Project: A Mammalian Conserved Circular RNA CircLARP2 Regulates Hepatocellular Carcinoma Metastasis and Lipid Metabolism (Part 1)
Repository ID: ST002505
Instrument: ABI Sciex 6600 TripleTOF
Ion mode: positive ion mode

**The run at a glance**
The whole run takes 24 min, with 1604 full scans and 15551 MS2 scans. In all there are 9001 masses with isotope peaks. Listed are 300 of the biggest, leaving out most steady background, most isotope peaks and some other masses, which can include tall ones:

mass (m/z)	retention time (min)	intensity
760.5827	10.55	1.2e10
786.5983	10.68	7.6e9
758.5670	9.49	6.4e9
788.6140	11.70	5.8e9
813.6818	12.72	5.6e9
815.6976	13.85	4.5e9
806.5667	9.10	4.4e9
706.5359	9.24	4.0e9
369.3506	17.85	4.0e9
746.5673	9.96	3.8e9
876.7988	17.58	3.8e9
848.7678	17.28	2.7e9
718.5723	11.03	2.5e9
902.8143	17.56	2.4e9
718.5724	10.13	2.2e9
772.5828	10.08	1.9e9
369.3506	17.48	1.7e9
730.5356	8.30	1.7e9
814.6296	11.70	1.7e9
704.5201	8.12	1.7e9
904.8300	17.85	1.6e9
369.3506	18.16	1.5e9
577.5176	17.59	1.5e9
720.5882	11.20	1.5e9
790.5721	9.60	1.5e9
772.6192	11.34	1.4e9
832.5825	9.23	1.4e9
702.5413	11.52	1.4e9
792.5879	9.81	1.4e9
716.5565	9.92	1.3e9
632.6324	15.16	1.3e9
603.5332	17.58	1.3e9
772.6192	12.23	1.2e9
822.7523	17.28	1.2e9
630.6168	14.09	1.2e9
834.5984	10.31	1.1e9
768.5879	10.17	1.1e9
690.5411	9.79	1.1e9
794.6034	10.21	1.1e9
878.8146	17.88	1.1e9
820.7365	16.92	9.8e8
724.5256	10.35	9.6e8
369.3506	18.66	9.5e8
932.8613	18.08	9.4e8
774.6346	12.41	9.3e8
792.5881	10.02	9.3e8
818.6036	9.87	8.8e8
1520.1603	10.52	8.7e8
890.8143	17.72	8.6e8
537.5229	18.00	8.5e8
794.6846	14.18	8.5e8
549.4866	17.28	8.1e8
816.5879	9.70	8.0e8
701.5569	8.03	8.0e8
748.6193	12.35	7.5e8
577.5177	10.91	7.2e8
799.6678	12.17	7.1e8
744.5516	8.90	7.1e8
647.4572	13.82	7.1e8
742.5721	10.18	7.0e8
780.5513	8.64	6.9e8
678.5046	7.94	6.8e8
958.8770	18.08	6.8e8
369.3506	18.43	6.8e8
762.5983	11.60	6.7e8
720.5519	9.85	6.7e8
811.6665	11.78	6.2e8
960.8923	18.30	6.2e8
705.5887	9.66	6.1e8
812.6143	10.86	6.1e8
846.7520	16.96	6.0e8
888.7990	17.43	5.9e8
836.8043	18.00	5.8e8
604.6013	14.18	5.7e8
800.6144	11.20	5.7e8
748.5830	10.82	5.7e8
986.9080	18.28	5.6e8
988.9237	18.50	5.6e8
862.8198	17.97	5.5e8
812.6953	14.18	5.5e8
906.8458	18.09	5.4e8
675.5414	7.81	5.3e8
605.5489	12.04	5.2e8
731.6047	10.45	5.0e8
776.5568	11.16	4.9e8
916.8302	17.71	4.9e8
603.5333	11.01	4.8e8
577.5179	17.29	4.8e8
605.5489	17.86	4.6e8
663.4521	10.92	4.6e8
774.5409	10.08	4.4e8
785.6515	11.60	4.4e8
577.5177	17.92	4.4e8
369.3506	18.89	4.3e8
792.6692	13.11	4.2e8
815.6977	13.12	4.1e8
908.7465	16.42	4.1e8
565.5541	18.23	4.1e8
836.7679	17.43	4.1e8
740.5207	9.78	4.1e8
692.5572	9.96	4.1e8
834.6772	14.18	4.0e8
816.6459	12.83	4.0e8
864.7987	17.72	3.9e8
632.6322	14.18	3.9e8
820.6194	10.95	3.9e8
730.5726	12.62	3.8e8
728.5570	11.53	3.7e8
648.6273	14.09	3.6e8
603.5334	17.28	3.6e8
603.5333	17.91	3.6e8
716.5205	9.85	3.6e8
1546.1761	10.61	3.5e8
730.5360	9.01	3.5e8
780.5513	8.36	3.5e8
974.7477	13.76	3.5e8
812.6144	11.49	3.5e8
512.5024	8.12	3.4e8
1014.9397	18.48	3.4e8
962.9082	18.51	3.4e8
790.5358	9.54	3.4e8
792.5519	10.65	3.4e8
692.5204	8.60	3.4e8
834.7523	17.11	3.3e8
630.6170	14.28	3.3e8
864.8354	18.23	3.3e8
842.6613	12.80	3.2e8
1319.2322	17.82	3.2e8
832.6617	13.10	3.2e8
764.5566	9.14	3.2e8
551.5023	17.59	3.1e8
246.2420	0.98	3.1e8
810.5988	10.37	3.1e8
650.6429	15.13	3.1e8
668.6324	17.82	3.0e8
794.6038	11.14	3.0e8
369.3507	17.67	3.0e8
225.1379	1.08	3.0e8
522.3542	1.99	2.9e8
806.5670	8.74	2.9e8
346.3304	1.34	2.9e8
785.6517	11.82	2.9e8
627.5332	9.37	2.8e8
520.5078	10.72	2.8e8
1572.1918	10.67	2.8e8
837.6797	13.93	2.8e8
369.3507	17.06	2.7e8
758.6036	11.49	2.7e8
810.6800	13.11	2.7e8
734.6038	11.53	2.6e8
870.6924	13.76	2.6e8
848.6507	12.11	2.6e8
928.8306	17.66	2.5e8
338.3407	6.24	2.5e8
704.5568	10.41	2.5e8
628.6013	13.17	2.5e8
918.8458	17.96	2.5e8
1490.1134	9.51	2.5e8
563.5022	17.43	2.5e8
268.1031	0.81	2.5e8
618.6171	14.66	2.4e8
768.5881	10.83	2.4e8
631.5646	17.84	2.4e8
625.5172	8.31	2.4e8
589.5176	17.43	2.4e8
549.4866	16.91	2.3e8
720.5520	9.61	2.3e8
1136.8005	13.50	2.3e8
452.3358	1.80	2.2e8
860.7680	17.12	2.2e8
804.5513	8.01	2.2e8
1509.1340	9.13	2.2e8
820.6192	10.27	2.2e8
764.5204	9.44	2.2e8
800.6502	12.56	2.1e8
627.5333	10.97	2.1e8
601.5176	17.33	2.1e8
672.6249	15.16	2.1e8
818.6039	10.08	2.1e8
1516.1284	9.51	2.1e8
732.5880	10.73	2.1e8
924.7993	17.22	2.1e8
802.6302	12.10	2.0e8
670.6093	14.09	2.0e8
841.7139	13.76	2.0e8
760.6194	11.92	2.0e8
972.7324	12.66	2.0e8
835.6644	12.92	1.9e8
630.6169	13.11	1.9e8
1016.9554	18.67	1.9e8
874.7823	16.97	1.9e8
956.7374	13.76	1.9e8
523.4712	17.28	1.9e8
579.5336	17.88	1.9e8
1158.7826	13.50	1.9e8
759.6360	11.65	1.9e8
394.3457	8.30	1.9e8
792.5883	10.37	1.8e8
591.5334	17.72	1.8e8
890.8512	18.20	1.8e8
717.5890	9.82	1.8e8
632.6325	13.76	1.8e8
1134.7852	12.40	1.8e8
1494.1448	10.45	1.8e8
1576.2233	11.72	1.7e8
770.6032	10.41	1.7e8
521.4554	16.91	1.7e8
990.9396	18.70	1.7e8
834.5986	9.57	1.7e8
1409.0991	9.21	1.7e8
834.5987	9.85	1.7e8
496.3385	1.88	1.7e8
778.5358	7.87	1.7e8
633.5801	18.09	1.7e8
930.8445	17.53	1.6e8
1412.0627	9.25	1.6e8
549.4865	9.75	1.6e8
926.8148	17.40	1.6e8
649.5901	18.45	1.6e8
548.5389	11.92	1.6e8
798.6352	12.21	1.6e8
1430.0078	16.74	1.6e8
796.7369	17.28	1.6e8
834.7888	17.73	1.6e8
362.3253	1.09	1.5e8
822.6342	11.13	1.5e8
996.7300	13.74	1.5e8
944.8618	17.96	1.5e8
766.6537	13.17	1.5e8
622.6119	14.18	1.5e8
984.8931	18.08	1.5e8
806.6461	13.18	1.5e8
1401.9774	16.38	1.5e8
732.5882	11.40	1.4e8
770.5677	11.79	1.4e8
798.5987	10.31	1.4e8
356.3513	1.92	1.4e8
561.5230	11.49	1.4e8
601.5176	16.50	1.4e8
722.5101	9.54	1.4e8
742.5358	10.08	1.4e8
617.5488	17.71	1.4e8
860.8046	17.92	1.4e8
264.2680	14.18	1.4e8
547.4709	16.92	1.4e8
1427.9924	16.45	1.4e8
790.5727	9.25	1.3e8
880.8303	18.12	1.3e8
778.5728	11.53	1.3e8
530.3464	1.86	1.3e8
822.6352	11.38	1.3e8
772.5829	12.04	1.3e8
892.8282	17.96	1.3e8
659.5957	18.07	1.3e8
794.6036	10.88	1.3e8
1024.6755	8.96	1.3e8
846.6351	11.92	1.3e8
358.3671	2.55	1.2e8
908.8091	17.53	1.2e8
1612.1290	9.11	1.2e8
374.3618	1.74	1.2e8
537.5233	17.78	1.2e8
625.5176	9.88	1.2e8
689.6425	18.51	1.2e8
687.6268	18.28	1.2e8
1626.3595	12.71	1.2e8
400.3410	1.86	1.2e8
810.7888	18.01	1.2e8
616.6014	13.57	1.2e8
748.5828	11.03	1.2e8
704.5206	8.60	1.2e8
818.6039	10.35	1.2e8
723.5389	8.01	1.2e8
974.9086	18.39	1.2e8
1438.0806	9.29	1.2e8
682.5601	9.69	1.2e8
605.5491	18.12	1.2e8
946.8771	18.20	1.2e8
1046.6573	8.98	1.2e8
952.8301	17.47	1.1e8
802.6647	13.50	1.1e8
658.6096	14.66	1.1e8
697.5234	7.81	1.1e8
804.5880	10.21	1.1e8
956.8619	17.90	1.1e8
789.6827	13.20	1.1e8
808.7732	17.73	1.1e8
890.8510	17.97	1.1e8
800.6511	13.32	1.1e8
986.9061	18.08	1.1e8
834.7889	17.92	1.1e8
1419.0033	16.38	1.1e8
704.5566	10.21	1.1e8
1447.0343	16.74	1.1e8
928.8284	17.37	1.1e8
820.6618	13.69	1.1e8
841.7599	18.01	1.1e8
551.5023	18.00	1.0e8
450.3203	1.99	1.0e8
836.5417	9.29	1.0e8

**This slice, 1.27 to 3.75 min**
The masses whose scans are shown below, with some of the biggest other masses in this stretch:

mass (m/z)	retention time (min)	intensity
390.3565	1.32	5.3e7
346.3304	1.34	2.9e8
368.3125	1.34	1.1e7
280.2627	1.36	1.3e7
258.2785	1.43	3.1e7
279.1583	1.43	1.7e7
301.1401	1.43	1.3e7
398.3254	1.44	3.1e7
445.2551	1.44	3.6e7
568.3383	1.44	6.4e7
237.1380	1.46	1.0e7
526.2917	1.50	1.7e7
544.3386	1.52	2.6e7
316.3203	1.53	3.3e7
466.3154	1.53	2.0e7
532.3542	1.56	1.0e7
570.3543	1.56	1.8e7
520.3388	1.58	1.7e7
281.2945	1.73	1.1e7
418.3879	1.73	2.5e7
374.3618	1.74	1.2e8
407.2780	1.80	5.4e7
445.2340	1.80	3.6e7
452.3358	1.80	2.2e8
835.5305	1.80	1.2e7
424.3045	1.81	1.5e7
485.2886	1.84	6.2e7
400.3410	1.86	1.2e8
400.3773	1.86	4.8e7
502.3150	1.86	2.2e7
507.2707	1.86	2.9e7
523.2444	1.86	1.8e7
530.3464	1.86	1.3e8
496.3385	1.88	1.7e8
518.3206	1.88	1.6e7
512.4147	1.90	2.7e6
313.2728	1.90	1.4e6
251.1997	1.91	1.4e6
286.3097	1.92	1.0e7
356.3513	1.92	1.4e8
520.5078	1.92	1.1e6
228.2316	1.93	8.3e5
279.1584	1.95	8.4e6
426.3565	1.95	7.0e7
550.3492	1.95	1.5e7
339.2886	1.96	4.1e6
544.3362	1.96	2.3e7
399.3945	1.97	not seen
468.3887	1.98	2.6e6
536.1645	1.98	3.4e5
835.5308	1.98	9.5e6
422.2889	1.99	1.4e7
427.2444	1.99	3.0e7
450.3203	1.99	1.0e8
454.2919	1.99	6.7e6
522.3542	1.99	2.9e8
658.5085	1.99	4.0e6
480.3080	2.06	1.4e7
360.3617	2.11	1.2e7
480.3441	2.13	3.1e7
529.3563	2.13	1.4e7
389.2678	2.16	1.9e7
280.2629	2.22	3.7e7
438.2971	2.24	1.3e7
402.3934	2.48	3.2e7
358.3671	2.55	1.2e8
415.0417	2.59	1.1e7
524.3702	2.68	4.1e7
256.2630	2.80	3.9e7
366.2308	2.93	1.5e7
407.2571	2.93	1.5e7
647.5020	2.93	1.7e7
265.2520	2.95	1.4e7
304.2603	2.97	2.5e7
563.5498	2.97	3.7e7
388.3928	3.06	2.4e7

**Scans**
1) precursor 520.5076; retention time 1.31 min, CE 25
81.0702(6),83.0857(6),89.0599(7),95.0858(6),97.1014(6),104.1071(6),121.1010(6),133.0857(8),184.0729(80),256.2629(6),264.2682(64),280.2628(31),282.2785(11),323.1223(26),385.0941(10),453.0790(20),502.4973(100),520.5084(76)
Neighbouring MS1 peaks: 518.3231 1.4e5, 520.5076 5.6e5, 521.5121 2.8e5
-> The fragments point to ceramide: Cer 18:1;O2/16:0, C34H67NO3, [M+H-H2O]+.
Assigned peaks: 520.5084 C34H66NO2+ (precursor); 502.4973 C34H64NO+ loss of H2O; 282.2785 C18H36NO+; 280.2628 C18H34NO+; 264.2682 C18H34N+; 256.2629 C16H34NO+; 121.1010 C9H13+; 97.1014 C7H13+; 95.0858 C7H11+; 83.0857 C6H11+; 81.0702 C6H9+

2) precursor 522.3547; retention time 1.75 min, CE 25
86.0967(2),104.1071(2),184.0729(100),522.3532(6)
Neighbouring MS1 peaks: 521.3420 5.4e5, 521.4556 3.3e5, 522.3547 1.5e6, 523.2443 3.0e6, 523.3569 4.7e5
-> [M+H]+ of LPC 18:1, C26H52NO7P (rule-based lipid annotation).
Assigned peaks: 522.3532 C26H53NO7P+ (precursor); 184.0729 C5H15NO4P+

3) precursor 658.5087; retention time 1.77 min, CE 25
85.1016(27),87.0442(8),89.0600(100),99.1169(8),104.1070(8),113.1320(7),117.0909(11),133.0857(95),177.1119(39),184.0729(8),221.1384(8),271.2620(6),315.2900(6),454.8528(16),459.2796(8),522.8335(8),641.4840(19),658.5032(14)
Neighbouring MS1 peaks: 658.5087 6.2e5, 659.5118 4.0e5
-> Composition C33H72NO11+; not identified further. Confidence 0.97. Likely class: Organooxygen compounds.
Assigned peaks: 658.5032 C33H72NO11+ (precursor); 641.4840 C33H69O11+ loss of NH3; 459.2796 C20H43O11+; 315.2900 C19H39O3+; 221.1384 C10H21O5+; 177.1119 C8H17O4+; 133.0857 C6H13O3+; 117.0909 C6H13O2+; 113.1320 C8H17+; 99.1169 C7H15+; 89.0600 C4H9O2+; 87.0442 C4H7O2+; 85.1016 C6H13+

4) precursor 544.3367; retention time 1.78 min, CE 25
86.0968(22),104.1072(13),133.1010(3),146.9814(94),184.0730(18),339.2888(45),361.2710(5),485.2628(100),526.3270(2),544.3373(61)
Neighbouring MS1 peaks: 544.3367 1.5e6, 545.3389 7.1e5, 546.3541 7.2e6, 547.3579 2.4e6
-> Appears at about the same time as scan 2, and the two masses fit one molecule, C26H52NO7P, as [M+H]+ there and [M+Na]+ here. So this ion is probably C26H52NNaO7P+.
Assigned peaks: 544.3373 C26H52NNaO7P+ (precursor); 485.2628 C23H43NaO7P+ loss of C3H9N; 361.2710 C21H38NaO3+; 339.2888 C21H39O3+; 146.9814 C2H5NaO4P+; 104.1072 C5H14NO+; 86.0968 C5H12N+

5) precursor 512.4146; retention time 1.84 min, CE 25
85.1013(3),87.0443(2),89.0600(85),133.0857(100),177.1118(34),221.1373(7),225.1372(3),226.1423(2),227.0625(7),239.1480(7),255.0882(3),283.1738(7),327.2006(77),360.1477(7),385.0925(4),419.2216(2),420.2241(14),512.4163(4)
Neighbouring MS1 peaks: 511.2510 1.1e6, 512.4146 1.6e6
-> Likely formula C26H54O8 ([M+NH4]+, ion C26H58NO8+). Confidence 0.94. Likely class: Organooxygen compounds.
Assigned peaks: 512.4163 C26H58NO8+ (precursor); 327.2006 C14H31O8+; 177.1118 C8H17O4+; 133.0857 C6H13O3+; 89.0600 C4H9O2+

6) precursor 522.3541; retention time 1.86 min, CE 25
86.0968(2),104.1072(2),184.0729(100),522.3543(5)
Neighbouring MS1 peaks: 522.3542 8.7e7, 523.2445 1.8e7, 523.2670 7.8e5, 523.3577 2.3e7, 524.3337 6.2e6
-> Composition C26H53NO7P+; not identified further. Confidence 1.00.
Assigned peaks: 522.3543 C26H53NO7P+ (precursor); 184.0729 C5H15NO4P+

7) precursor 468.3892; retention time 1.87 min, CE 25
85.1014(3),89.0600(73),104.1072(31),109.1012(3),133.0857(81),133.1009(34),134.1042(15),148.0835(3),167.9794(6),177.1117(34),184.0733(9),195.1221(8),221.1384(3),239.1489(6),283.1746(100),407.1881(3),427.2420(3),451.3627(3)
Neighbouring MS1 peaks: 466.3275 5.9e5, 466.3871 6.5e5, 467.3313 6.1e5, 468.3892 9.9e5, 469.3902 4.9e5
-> Composition C24H54NO7+; not identified further. Confidence 0.98. Likely class: Organooxygen compounds.
Assigned peaks: 283.1746 C12H27O7+; 239.1489 C10H23O6+; 195.1221 C8H19O5+; 133.1009 C10H13+

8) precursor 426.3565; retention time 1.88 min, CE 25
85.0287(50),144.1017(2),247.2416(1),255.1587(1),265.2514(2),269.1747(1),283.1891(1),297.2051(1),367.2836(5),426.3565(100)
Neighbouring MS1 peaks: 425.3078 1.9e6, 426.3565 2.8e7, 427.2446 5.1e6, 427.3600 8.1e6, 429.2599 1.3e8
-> C25H47NO4, seen as [M+H]+: CAR 18:1.
Assigned peaks: 426.3565 C25H48NO4+ (precursor); 367.2836 C22H39O4+ loss of C3H9N; 269.1747 C15H25O4+; 255.1587 C14H23O4+; 247.2416 C18H31+; 144.1017 C7H14NO2+; 85.0287 C4H5O2+

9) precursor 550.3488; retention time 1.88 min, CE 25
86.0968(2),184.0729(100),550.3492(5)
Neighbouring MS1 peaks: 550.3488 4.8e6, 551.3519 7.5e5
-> Composition C27H53NO8P+; not identified further. Confidence 0.98. Likely class: Glycerophospholipids.
Assigned peaks: 550.3492 C27H53NO8P+ (precursor); 184.0729 C5H15NO4P+
Candidates for C27H53NO8P [M+H]+, with the chance of each: CCCCCCCCC=CCCCCCCCC(=O)OC(COC=O)COP(=O)(O)OCC[N+](C)(C)C (7%); CCCCCCCCC=CCCCCCCCC(=O)OCC(COP(=O)(O)OCC[N+](C)(C)C)OC=O (6%); not listed (87%)

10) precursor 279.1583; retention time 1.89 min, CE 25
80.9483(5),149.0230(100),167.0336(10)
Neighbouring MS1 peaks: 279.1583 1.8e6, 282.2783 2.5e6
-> [M+H]+ of C16H22O4; a weak lead is MEHP, CCCCC(CC)COC(=O)c1ccccc1C(=O)O or something close to it. Confidence 0.65.
Assigned peaks: 167.0336 C8H7O4+; 149.0230 C8H5O3+
Candidates for C16H22O4 [M+H]+, with the chance of each: MEHP, CCCCC(CC)COC(=O)c1ccccc1C(=O)O (46%); Octyl hydrogen phthalate, CCCCCCCCOC(=O)c1ccccc1C(=O)O (4%); not listed (50%)

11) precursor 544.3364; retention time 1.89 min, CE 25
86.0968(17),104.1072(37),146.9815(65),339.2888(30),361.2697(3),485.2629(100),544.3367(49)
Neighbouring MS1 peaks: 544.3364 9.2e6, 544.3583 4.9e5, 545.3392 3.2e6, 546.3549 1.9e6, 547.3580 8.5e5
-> Elutes with scan 2, and the two masses fit one molecule, C26H52NO7P, as [M+H]+ there and [M+Na]+ here. That would make the ion C26H52NNaO7P+.
Assigned peaks: 544.3367 C26H52NNaO7P+ (precursor); 485.2629 C23H43NaO7P+ loss of C3H9N; 339.2888 C21H39O3+; 146.9815 C2H5NaO4P+; 104.1072 C5H14NO+; 86.0968 C5H12N+

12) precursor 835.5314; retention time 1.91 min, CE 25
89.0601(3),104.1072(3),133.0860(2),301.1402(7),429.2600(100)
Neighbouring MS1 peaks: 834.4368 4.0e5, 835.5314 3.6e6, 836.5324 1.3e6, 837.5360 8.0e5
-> Best ion formula, uncertain: C48H76NaO10+.

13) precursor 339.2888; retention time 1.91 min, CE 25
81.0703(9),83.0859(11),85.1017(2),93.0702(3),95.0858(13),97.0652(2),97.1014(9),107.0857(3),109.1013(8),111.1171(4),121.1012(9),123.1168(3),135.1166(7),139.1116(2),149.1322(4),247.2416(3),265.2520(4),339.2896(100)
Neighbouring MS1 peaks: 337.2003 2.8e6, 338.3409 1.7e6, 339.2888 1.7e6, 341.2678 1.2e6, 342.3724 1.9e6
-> Composition C21H39O3+; not identified further. Confidence 1.00. Likely class: Glycerolipids.
Assigned peaks: 339.2896 C21H39O3+ (precursor); 265.2520 C18H33O+ loss of C3H6O2; 247.2416 C18H31+ loss of C3H8O3; 149.1322 C11H17+; 139.1116 C9H15O+; 135.1166 C10H15+; 123.1168 C9H15+; 121.1012 C9H13+; 111.1171 C8H15+; 109.1013 C8H13+; 107.0857 C8H11+; 97.1014 C7H13+; 97.0652 C6H9O+; 95.0858 C7H11+; 93.0702 C7H9+; 85.1017 C6H13+; 83.0859 C6H11+; 81.0703 C6H9+

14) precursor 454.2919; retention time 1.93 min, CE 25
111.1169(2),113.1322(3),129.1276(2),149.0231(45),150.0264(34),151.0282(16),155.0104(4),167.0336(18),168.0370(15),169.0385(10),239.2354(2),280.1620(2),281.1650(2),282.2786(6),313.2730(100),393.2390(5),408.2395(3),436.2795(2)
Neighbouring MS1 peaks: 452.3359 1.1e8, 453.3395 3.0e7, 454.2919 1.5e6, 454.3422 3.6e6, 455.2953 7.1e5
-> Composition C21H45NO7P+; not identified further. Confidence 1.00. Likely class: Glycerophospholipids.
Assigned peaks: 313.2730 C19H37O3+; 282.2786 C18H36NO+; 167.0336 C8H7O4+; 149.0231 C8H5O3+

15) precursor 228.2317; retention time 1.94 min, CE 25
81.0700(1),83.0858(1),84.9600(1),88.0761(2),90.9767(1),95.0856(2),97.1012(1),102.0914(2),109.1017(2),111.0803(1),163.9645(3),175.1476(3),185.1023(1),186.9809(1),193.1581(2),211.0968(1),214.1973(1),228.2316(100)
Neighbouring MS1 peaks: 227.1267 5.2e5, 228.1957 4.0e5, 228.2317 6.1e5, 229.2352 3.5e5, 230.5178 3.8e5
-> Small ions: 102.0914 C5H12NO+, 97.1012 C7H13+, 88.0761 C4H10NO+, 83.0858 C6H11+.

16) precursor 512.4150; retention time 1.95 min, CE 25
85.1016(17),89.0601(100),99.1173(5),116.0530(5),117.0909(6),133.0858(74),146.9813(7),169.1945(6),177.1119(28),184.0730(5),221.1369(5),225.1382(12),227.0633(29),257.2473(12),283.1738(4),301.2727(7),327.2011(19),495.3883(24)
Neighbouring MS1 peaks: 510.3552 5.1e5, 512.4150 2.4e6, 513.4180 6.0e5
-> Composition C26H58NO8+; not identified further. Confidence 0.99. Likely class: Organooxygen compounds.
Assigned peaks: 495.3883 C26H55O8+ loss of NH3; 327.2011 C14H31O8+; 257.2473 C16H33O2+; 177.1119 C8H17O4+; 169.1945 C12H25+; 133.0858 C6H13O3+; 117.0909 C6H13O2+; 99.1173 C7H15+; 89.0601 C4H9O2+; 85.1016 C6H13+

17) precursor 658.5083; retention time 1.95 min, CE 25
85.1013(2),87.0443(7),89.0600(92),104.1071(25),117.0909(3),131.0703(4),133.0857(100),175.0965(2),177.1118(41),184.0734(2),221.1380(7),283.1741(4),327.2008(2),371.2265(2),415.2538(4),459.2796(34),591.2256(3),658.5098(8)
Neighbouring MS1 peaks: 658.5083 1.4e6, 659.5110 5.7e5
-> Composition C33H72NO11+; not identified further. Confidence 0.97. Likely class: Organooxygen compounds.
Assigned peaks: 658.5098 C33H72NO11+ (precursor); 459.2796 C20H43O11+; 221.1380 C10H21O5+; 177.1118 C8H17O4+; 133.0857 C6H13O3+; 131.0703 C6H11O3+; 89.0600 C4H9O2+; 87.0443 C4H7O2+

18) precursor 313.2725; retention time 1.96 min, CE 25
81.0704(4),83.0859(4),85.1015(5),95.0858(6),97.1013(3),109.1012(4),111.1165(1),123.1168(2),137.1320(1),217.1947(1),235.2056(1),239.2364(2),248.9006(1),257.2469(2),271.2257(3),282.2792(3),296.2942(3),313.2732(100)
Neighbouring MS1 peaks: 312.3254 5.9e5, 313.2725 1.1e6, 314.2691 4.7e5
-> Tentatively the lipid MG 16:0 (C19H38O4, [M+H-H2O]+). Confidence 0.70.
Assigned peaks: 313.2732 C19H37O3+ (precursor); 257.2469 C16H33O2+ loss of C3H4O; 239.2364 C16H31O+ loss of C3H6O2; 235.2056 C16H27O+; 217.1947 C16H25+; 137.1320 C10H17+; 123.1168 C9H15+; 111.1165 C8H15+; 109.1012 C8H13+; 97.1013 C7H13+; 95.0858 C7H11+; 85.1015 C6H13+; 83.0859 C6H11+; 81.0704 C6H9+

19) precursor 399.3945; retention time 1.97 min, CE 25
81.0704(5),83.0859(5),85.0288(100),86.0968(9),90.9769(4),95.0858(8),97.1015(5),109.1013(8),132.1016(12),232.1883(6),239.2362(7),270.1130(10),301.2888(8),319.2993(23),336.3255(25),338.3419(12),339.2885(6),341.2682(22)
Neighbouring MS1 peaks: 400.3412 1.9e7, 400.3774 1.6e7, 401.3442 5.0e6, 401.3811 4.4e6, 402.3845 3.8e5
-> Candidate ion formulas, none certain: C24H51N2O2+, score 0.25. Small ions: 132.1016 C6H14NO2+, 109.1013 C8H13+, 95.0858 C7H11+, 86.0968 C5H12N+, 85.0288 C4H5O2+.

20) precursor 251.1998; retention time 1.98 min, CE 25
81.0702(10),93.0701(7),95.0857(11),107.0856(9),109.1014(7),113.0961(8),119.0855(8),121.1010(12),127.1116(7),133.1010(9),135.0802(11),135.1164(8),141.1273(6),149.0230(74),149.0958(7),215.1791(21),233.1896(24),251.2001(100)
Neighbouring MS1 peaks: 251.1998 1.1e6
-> Composition C16H27O2+; not identified further. Confidence 1.00.
Assigned peaks: 251.2001 C16H27O2+ (precursor); 233.1896 C16H25O+ loss of H2O; 215.1791 C16H23+ loss of 2 H2O; 149.0958 C10H13O+; 141.1273 C9H17O+; 135.1164 C10H15+; 135.0802 C9H11O+; 133.1010 C10H13+; 127.1116 C8H15O+; 121.1010 C9H13+; 119.0855 C9H11+; 113.0961 C7H13O+; 109.1014 C8H13+; 107.0856 C8H11+; 95.0857 C7H11+; 93.0701 C7H9+; 81.0702 C6H9+

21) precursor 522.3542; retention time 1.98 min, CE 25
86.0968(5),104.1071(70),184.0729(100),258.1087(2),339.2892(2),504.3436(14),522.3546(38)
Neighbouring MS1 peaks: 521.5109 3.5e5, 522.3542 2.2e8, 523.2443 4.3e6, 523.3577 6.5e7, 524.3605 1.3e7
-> [M+H]+ of LPC 18:1, C26H52NO7P (rule-based lipid annotation). Double-bond position and branching are not determined.
Assigned peaks: 522.3546 C26H53NO7P+ (precursor); 504.3436 C26H51NO6P+ loss of H2O; 184.0729 C5H15NO4P+; 104.1071 C5H14NO+; 86.0968 C5H12N+

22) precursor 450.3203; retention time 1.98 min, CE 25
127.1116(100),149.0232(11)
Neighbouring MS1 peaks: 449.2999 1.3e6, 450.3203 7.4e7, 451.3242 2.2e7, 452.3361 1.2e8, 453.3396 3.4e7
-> Composition C26H44NO5+; not identified further. Confidence 0.95.
Assigned peaks: 149.0232 C8H5O3+; 127.1116 C8H15O+

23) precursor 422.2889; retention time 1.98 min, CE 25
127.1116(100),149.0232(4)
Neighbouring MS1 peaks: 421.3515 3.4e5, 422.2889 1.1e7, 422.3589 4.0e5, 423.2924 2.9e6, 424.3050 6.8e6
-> Best ion formula, uncertain: C24H40NO5+. Confidence 0.59.
Assigned peaks: 127.1116 C8H15O+

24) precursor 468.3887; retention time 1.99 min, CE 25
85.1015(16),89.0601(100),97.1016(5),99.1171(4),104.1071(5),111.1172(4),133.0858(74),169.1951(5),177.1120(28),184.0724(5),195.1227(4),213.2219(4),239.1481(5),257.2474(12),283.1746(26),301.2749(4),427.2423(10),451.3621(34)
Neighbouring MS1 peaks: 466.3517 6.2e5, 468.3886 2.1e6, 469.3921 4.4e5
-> Likely formula C24H50O7 ([M+NH4]+, ion C24H54NO7+). Confidence 0.81. Likely class: Organooxygen compounds.
Assigned peaks: 451.3621 C24H51O7+ loss of NH3; 283.1746 C12H27O7+; 257.2474 C16H33O2+; 239.1481 C10H23O6+; 195.1227 C8H19O5+; 169.1951 C12H25+; 111.1172 C8H15+; 99.1171 C7H15+; 97.1016 C7H13+; 85.1015 C6H13+
Candidates for C24H50O7 [M+NH4]+, with the chance of each: Hexaethylene glycol monododecyl ether, CCCCCCCCCCCCOCCOCCOCCOCCOCCOCCO (38%); CCCCCCCCCCC(C)OCCOCCOCCOCCOCCOCCO (in silico) (5%); not listed (57%)

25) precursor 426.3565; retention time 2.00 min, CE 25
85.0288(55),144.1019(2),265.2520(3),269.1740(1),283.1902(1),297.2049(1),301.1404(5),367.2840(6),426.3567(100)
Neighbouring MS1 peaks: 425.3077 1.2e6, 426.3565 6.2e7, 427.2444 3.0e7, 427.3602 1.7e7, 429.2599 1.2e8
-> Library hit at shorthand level: CAR 18:1 | C25H47NO4 | [M+H]+. (acylcarnitine).
Assigned peaks: 426.3567 C25H48NO4+ (precursor); 367.2840 C22H39O4+ loss of C3H9N; 283.1902 C16H27O4+; 269.1740 C15H25O4+; 265.2520 C18H33O+; 144.1019 C7H14NO2+; 85.0288 C4H5O2+

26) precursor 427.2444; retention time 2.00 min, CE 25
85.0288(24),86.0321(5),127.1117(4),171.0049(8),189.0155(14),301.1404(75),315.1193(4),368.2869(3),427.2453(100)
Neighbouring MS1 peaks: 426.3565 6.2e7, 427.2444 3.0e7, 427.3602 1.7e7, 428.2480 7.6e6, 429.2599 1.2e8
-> Likely formula C24H36O5 ([M+Na]+, ion C24H36NaO5+). Confidence 0.84. Likely class: Benzene and substituted derivatives.
Assigned peaks: 427.2453 C24H36NaO5+ (precursor); 301.1404 C16H22NaO4+; 189.0155 C8H6NaO4+; 127.1117 C8H15O+; 85.0288 C4H5O2+
Candidates for C24H36O5 [M+Na]+, with the chance of each: 2-O-octanoyl 1-O-octyl benzene-1,2-dicarboxylate, CCCCCCCCOC(=O)c1ccccc1C(=O)OC(=O)CCCCCCC (11%); CCCCC(CC)COC(=O)c1ccccc1C(=O)OCC(CC)CCC(C)=O (in silico) (6%); not listed (83%)

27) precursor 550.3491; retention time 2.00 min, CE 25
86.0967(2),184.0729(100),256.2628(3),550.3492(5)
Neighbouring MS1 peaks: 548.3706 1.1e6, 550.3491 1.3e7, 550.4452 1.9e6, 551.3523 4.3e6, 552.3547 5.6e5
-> Composition C27H53NO8P+; not identified further. Confidence 0.99. Likely class: Glycerophospholipids.
Assigned peaks: 550.3492 C27H53NO8P+ (precursor); 184.0729 C5H15NO4P+

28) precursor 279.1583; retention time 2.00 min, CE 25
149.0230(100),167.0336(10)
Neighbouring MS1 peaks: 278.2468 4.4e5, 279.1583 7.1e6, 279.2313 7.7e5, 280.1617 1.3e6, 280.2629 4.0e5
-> Likely formula C16H22O4 ([M+H]+, ion C16H23O4+). Confidence 0.71. Likely class: Benzene and substituted derivatives.
Assigned peaks: 167.0336 C8H7O4+; 149.0230 C8H5O3+
Candidates for C16H22O4 [M+H]+, with the chance of each: Diisobutyl phthalate, CC(C)COC(=O)c1ccccc1C(=O)OCC(C)C (34%); Octyl hydrogen phthalate, CCCCCCCCOC(=O)c1ccccc1C(=O)O (6%); Dibutyl phthalate, CCCCOC(=O)c1ccccc1C(=O)OCCCC (5%); not listed (55%)

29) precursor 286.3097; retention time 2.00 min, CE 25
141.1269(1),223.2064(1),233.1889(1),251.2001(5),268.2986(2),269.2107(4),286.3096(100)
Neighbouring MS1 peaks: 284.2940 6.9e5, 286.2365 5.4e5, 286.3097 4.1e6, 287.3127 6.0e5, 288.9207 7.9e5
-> Composition C18H40NO+; not identified further. This scan alone may not settle the call.

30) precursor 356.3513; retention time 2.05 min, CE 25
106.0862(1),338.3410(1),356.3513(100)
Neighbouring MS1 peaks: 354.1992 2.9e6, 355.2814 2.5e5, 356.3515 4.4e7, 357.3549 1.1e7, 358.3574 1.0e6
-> Composition C22H46NO2+; not identified further. Confidence 1.00.
Assigned peaks: 356.3513 C22H46NO2+ (precursor); 338.3410 C22H44NO+ loss of H2O; 106.0862 C4H12NO2+

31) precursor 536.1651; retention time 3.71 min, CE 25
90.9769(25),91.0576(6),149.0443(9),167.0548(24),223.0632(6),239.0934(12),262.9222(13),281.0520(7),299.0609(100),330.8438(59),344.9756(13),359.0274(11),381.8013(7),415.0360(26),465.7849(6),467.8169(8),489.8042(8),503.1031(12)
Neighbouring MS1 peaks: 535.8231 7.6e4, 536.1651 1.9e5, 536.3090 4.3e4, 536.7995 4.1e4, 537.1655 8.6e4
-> Likely siloxane background ion. Confidence 0.95.

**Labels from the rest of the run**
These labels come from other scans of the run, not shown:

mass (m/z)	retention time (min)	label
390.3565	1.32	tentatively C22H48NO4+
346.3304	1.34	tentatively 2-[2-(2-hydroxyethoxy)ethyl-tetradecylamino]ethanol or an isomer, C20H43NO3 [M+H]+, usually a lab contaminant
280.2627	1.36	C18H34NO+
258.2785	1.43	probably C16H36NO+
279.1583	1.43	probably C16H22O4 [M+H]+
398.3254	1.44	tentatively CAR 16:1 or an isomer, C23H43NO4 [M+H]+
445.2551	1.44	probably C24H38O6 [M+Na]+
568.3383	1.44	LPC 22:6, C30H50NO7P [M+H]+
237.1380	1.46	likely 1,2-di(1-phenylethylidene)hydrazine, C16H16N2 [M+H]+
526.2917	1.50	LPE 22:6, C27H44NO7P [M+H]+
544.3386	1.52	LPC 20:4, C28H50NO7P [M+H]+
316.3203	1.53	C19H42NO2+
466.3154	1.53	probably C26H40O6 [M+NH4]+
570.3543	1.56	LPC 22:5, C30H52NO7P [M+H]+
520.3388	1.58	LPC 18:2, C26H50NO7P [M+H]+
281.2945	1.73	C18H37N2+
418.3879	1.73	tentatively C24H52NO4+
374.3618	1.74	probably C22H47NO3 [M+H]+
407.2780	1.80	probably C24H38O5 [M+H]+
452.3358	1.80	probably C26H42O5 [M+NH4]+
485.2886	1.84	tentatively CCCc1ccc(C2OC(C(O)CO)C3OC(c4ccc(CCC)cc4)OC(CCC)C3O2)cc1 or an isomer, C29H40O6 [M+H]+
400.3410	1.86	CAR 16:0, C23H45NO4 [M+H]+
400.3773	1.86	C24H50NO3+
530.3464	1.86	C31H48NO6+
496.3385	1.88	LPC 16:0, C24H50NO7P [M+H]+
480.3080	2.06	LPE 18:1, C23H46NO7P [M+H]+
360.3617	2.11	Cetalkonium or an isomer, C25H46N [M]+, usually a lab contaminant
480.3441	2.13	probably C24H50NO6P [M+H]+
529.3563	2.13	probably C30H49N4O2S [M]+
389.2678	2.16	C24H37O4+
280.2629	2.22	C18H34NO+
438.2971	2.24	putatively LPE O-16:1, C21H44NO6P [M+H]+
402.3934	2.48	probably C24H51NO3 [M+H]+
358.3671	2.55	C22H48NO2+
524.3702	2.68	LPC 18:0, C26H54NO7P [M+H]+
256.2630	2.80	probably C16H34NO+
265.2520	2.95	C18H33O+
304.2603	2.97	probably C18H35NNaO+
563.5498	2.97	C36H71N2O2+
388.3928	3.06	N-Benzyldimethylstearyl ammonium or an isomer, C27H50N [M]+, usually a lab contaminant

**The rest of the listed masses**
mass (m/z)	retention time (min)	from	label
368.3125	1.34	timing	probably [M+Na]+ of the molecule that gives 346.3304 (C20H43NO3), usually a lab contaminant
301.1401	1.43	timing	probably [M+Na]+ of the molecule that gives 279.1583 (C16H22O4)
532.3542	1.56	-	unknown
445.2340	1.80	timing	probably [M+K]+ of the molecule that gives 407.2780 (C24H38O5)
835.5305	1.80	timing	probably [2M+Na]+ of the molecule that gives 407.2780 (C24H38O5)
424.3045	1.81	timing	probably [M+NH4]+ of the molecule that gives 407.2780 (C24H38O5)
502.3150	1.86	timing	probably [M+NH4]+ of the molecule that gives 485.2886 (C29H40O6)
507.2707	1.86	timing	probably [M+Na]+ of the molecule that gives 485.2886 (C29H40O6)
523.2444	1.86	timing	probably [M+K]+ of the molecule that gives 485.2886 (C29H40O6)
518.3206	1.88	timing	probably [M+Na]+ of the molecule that gives 496.3385 (LPC 16:0)
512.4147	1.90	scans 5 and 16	probably C26H54O8 [M+NH4]+
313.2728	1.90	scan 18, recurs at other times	tentatively MG 16:0, C19H38O4 [M+H-H2O]+ (perhaps background, or a peak's tail)
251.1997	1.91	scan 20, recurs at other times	C16H27O2+ (perhaps background, or a peak's tail)
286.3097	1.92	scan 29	probably C18H40NO+
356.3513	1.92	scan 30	C22H46NO2+
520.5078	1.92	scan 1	Cer 18:1;O2/16:0, C34H67NO3 [M+H-H2O]+
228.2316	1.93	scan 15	unknown
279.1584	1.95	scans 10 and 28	tentatively MEHP or an isomer, C16H22O4 [M+H]+, usually a lab contaminant
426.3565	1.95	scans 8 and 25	putatively CAR 18:1, C25H47NO4 [M+H]+
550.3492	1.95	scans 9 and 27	C27H53NO8P+
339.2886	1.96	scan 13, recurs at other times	C21H39O3+ (perhaps background, or a peak's tail)
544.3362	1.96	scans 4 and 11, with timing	probably [M+Na]+ of the molecule that gives 522.3542 (LPC 18:1)
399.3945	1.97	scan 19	unknown
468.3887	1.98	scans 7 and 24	probably C24H50O7 [M+NH4]+
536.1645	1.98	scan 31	probably a siloxane background ion
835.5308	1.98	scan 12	tentatively C48H76NaO10+
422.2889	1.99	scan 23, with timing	probably [M+NH4]+ of the molecule that gives 427.2444 (C24H36O5)
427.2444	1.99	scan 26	probably C24H36O5 [M+Na]+
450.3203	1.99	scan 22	C26H44NO5+
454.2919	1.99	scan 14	C21H45NO7P+
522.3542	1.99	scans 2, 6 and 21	LPC 18:1, C26H52NO7P [M+H]+
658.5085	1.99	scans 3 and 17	C33H72NO11+
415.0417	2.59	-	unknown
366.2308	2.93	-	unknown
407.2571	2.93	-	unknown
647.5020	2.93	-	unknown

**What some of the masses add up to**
- At 1.34 min, 2 masses probably come from one molecule, tentatively 2-[2-(2-hydroxyethoxy)ethyl-tetradecylamino]ethanol or an isomer (C20H43NO3), usually a lab contaminant: 346.3304 [M+H]+ and 368.3125 [M+Na]+.
- At 1.43 min, 2 masses probably come from one molecule, C16H22O4: 279.1583 [M+H]+ and 301.1401 [M+Na]+.
- At 1.80 min, 4 masses probably come from one molecule, C24H38O5: 407.2780 [M+H]+, 424.3045 [M+NH4]+, 445.2340 [M+K]+ and 835.5305 [2M+Na]+.
- At 1.84 min, 4 masses probably come from one molecule, tentatively CCCc1ccc(C2OC(C(O)CO)C3OC(c4ccc(CCC)cc4)OC(CCC)C3O2)cc1 or an isomer (C29H40O6): 485.2886 [M+H]+, 507.2707 [M+Na]+, 502.3150 [M+NH4]+ and 523.2444 [M+K]+.
- At 1.88 min, 2 masses probably come from one molecule, LPC 16:0 (C24H50NO7P): 496.3385 [M+H]+ and 518.3206 [M+Na]+.
- At 1.99 min, 2 masses probably come from one molecule, LPC 18:1 (C26H52NO7P): 522.3542 [M+H]+ and 544.3362 [M+Na]+.
- At 1.99 min, 2 masses probably come from one molecule, C24H36O5: 427.2444 [M+Na]+ and 422.2889 [M+NH4]+.